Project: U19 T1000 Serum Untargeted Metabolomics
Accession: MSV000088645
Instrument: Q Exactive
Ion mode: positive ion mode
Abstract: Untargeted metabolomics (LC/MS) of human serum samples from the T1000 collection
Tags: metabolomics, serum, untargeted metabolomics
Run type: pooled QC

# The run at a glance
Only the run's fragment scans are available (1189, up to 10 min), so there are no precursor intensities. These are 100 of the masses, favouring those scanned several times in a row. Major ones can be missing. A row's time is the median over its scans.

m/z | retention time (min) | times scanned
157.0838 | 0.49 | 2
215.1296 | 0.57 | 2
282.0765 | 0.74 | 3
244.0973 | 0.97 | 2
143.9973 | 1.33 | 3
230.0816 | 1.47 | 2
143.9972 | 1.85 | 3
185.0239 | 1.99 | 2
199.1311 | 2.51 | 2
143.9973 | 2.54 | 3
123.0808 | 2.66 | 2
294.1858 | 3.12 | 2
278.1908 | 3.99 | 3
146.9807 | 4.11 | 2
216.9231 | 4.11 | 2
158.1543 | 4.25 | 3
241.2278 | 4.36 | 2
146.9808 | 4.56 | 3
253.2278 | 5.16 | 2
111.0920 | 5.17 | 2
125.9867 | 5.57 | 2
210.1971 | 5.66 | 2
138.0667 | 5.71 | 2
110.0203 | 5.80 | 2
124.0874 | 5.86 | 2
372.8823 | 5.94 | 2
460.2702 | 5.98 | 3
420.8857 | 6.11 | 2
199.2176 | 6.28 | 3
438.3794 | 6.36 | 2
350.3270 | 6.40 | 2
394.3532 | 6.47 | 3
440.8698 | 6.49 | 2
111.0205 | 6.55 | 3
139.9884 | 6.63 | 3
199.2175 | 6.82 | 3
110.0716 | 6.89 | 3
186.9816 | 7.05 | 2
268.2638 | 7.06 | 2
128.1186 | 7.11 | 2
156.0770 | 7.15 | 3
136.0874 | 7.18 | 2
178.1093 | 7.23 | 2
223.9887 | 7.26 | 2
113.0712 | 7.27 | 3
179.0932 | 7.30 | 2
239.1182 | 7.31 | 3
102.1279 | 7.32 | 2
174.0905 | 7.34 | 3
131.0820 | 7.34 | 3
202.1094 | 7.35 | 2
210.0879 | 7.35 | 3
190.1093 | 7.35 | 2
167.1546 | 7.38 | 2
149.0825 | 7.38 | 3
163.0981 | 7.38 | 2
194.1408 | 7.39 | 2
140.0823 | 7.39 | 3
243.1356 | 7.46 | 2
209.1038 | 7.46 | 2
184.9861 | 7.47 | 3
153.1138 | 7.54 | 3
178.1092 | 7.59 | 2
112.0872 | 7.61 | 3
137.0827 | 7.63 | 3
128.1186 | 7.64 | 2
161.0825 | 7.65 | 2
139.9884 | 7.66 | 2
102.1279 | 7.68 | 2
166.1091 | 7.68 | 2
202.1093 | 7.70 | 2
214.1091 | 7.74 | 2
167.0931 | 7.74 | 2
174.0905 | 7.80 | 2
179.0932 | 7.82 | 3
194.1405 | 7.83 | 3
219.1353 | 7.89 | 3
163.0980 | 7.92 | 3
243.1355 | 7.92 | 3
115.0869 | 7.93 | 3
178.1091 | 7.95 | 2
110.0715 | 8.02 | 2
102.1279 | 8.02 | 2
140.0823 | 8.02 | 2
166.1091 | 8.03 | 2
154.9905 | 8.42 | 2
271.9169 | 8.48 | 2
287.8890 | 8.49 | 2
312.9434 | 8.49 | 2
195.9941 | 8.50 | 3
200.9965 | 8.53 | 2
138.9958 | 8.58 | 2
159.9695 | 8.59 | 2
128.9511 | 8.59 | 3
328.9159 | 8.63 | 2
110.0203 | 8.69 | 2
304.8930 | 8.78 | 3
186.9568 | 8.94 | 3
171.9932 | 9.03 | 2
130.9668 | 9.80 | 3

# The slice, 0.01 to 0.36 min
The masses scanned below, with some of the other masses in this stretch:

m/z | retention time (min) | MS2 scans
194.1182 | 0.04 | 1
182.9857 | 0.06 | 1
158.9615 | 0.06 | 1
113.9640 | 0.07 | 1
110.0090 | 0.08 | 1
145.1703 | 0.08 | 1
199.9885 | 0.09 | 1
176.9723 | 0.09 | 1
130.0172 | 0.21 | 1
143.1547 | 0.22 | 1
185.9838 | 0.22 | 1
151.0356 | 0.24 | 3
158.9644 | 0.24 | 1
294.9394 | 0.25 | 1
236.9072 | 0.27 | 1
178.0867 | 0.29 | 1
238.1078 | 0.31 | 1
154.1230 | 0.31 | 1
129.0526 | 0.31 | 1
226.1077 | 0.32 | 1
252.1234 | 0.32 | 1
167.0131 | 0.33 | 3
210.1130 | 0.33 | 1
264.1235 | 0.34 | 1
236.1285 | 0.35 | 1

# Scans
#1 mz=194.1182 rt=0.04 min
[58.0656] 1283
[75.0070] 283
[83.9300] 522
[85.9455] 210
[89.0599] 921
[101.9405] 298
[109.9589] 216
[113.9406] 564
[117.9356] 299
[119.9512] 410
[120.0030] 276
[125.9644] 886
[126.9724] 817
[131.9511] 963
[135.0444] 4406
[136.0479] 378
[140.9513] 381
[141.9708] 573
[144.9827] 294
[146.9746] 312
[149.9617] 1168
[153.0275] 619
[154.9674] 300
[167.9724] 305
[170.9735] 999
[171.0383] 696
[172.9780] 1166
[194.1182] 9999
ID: The ion is C11H16NO2+. A better scan would help confirm this.

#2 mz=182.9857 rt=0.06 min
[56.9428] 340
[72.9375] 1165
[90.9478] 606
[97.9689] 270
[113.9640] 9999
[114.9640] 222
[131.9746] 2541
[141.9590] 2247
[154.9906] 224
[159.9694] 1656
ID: Reads as inorganic or metal-containing ion.

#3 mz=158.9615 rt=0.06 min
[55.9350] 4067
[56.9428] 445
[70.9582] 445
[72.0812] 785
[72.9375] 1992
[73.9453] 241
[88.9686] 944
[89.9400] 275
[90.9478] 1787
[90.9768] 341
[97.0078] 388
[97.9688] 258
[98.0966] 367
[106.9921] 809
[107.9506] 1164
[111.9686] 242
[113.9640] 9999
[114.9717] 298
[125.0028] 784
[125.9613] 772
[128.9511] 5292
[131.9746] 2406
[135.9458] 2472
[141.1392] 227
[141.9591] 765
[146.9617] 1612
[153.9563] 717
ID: Reads as salt cluster ion.

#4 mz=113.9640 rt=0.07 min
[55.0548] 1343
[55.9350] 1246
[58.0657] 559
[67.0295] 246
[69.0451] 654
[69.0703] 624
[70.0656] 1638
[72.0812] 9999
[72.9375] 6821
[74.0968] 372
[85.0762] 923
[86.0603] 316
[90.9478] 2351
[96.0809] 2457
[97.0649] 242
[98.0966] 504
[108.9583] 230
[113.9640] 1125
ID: Probably not a sample metabolite as such: iron adduct ion, FeC2H4NO+. A better scan would help confirm this.

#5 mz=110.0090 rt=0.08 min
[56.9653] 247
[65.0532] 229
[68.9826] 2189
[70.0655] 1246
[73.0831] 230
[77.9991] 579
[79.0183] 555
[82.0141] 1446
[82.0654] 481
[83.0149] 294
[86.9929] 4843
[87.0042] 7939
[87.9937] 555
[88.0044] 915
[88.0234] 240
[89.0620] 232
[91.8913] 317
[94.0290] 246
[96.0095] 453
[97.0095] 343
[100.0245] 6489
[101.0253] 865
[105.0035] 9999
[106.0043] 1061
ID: Probably not a sample metabolite as such: magnesium adduct ion, MgC3H4NO2+.

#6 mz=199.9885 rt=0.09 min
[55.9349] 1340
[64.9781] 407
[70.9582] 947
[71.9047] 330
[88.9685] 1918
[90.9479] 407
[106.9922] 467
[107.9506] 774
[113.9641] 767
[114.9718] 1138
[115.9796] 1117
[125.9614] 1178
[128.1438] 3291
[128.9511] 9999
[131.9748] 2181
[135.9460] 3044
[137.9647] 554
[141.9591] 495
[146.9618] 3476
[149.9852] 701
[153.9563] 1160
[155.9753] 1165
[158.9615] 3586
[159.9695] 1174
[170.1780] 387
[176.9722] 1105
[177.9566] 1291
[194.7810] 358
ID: Reads as inorganic or metal-containing ion.

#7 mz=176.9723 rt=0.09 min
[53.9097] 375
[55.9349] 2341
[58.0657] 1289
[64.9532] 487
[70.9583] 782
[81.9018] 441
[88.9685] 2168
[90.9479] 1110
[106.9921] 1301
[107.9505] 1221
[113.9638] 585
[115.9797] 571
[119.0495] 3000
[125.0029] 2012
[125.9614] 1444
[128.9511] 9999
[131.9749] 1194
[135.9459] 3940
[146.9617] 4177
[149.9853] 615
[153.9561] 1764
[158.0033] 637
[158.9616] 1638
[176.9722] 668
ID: Reads as inorganic or metal-containing ion.

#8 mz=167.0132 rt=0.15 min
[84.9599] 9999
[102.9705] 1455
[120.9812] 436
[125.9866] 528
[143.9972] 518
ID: Reads as inorganic or metal-containing ion.

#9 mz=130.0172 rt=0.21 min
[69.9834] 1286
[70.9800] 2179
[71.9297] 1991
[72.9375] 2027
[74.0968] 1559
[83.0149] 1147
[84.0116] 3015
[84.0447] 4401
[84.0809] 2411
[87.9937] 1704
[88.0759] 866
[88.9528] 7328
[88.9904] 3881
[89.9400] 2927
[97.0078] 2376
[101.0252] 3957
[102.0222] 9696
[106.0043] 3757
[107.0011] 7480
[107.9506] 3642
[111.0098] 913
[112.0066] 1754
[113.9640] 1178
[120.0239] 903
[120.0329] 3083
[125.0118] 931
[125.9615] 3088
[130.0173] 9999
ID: Mass differences fit H2O to 112.0066, CO to 102.0222, CH2O2 to 84.0116. No formula scored well. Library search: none.

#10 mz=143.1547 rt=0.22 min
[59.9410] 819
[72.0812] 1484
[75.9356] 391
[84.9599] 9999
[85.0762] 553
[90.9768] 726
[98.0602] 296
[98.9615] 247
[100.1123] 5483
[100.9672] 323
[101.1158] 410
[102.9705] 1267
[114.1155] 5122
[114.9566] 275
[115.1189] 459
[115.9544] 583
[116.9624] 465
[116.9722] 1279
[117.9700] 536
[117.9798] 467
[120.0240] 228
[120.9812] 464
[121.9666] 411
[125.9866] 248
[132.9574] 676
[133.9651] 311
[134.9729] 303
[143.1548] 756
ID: Ion formula probably C8H19N2+. A better scan would help confirm this. Some main peaks are unassigned, so the spectrum may be mixed.

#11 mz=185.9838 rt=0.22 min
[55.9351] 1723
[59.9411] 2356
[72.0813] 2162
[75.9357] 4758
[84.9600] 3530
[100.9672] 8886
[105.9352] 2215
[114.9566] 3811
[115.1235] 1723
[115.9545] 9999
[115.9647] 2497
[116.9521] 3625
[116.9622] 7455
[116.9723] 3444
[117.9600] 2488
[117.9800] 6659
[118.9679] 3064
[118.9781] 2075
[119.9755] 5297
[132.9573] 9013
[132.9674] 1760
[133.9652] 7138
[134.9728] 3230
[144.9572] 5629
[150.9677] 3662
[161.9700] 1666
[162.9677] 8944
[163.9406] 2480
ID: Reads as inorganic or metal-containing ion.

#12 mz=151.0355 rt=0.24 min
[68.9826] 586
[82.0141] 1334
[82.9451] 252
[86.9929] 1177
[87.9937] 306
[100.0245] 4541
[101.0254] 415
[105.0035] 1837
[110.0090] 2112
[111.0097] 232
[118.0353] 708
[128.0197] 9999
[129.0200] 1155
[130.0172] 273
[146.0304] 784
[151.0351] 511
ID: Probably not a sample metabolite as such: magnesium adduct ion, MgC5H7N2O2+.

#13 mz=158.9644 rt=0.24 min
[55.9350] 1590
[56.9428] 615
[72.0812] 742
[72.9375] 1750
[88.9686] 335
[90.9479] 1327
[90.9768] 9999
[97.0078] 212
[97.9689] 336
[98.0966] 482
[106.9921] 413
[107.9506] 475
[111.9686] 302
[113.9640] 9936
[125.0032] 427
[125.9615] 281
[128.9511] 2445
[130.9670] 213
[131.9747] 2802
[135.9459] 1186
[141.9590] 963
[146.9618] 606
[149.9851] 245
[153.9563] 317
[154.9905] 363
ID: Reads as salt cluster ion.

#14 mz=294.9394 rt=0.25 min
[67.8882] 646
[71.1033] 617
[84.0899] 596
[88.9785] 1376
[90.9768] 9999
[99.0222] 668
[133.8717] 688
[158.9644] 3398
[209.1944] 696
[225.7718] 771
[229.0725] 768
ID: Reads as salt cluster ion.

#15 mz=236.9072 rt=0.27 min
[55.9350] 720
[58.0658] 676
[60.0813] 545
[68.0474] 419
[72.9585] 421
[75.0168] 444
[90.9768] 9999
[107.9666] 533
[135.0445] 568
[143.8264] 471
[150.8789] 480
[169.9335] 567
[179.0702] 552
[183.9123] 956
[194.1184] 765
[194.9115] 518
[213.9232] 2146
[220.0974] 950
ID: Reads as inorganic or metal-containing ion.

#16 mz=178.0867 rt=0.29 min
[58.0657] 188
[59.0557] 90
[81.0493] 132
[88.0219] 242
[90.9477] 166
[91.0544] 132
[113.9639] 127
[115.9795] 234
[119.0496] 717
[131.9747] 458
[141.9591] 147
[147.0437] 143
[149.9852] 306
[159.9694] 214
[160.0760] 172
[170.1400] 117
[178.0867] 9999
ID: The ion is C10H12NO2+.

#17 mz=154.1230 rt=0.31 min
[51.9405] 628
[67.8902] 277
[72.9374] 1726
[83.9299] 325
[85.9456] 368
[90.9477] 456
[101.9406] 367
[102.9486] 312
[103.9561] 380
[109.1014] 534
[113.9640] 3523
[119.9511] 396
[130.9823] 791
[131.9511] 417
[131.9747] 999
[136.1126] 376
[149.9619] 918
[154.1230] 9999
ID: Reads as inorganic or metal-containing ion.

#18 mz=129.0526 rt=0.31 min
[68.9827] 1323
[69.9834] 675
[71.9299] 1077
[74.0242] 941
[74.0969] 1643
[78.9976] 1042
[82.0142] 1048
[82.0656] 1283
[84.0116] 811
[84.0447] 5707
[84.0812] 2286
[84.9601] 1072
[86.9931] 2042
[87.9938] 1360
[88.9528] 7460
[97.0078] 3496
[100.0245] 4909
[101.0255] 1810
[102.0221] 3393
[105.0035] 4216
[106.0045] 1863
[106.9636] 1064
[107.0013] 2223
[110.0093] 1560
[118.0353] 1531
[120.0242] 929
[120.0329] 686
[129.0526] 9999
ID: Small ions: 84.0447 C4H6NO+, 74.0242 C2H4NO2+. No formula scored well. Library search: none.

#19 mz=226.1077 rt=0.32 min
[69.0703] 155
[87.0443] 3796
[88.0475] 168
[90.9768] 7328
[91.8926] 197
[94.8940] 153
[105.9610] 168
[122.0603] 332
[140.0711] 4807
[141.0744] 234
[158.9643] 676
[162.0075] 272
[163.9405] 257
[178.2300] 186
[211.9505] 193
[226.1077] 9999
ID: Ion formula probably C11H16NO4+. This ion alone may not settle the call.
Assigned peaks:
87.0443 = C4H7O2+ loss of C7H9NO2
122.0603 = C7H8NO+ loss of C4H8O3
140.0711 = C7H10NO2+ loss of C4H6O2
226.1077 = C11H16NO4+ (precursor)

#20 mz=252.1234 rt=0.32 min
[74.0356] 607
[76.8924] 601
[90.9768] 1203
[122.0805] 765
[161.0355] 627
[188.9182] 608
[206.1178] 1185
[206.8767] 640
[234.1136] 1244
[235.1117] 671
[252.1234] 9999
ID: The ion is C13H18NO4+.

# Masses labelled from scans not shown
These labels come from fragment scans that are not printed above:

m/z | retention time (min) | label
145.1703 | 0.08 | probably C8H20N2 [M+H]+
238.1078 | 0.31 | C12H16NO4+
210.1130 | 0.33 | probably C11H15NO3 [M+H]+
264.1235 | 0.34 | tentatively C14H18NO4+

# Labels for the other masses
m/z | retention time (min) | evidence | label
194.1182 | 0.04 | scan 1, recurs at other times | probably C11H16NO2+ (perhaps background, or a peak's tail)
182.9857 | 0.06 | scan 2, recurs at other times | probably an inorganic or metal-containing ion (perhaps background, or a peak's tail)
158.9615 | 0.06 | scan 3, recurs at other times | probably a salt cluster ion (perhaps background, or a peak's tail)
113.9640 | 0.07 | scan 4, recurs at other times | probably an iron adduct ion (perhaps background, or a peak's tail)
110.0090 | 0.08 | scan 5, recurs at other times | probably a magnesium adduct ion (perhaps background, or a peak's tail)
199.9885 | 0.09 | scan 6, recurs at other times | probably an inorganic or metal-containing ion (perhaps background, or a peak's tail)
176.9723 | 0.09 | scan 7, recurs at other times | probably an inorganic or metal-containing ion (perhaps background, or a peak's tail)
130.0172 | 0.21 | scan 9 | unknown
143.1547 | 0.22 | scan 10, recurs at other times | tentatively C8H19N2+ (the spectrum may be mixed) (perhaps background, or a peak's tail)
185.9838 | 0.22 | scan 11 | probably an inorganic or metal-containing ion
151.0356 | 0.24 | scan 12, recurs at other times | probably a magnesium adduct ion (perhaps background, or a peak's tail)
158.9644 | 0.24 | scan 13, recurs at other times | probably a salt cluster ion (perhaps background, or a peak's tail)
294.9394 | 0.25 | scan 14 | probably a salt cluster ion
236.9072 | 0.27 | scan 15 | probably an inorganic or metal-containing ion
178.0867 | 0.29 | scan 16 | probably C10H12NO2+
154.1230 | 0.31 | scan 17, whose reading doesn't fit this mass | unknown
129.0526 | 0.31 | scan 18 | unknown
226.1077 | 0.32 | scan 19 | tentatively C11H16NO4+
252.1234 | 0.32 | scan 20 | probably C13H18NO4+
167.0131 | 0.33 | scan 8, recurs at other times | probably an inorganic or metal-containing ion (perhaps background, or a peak's tail)
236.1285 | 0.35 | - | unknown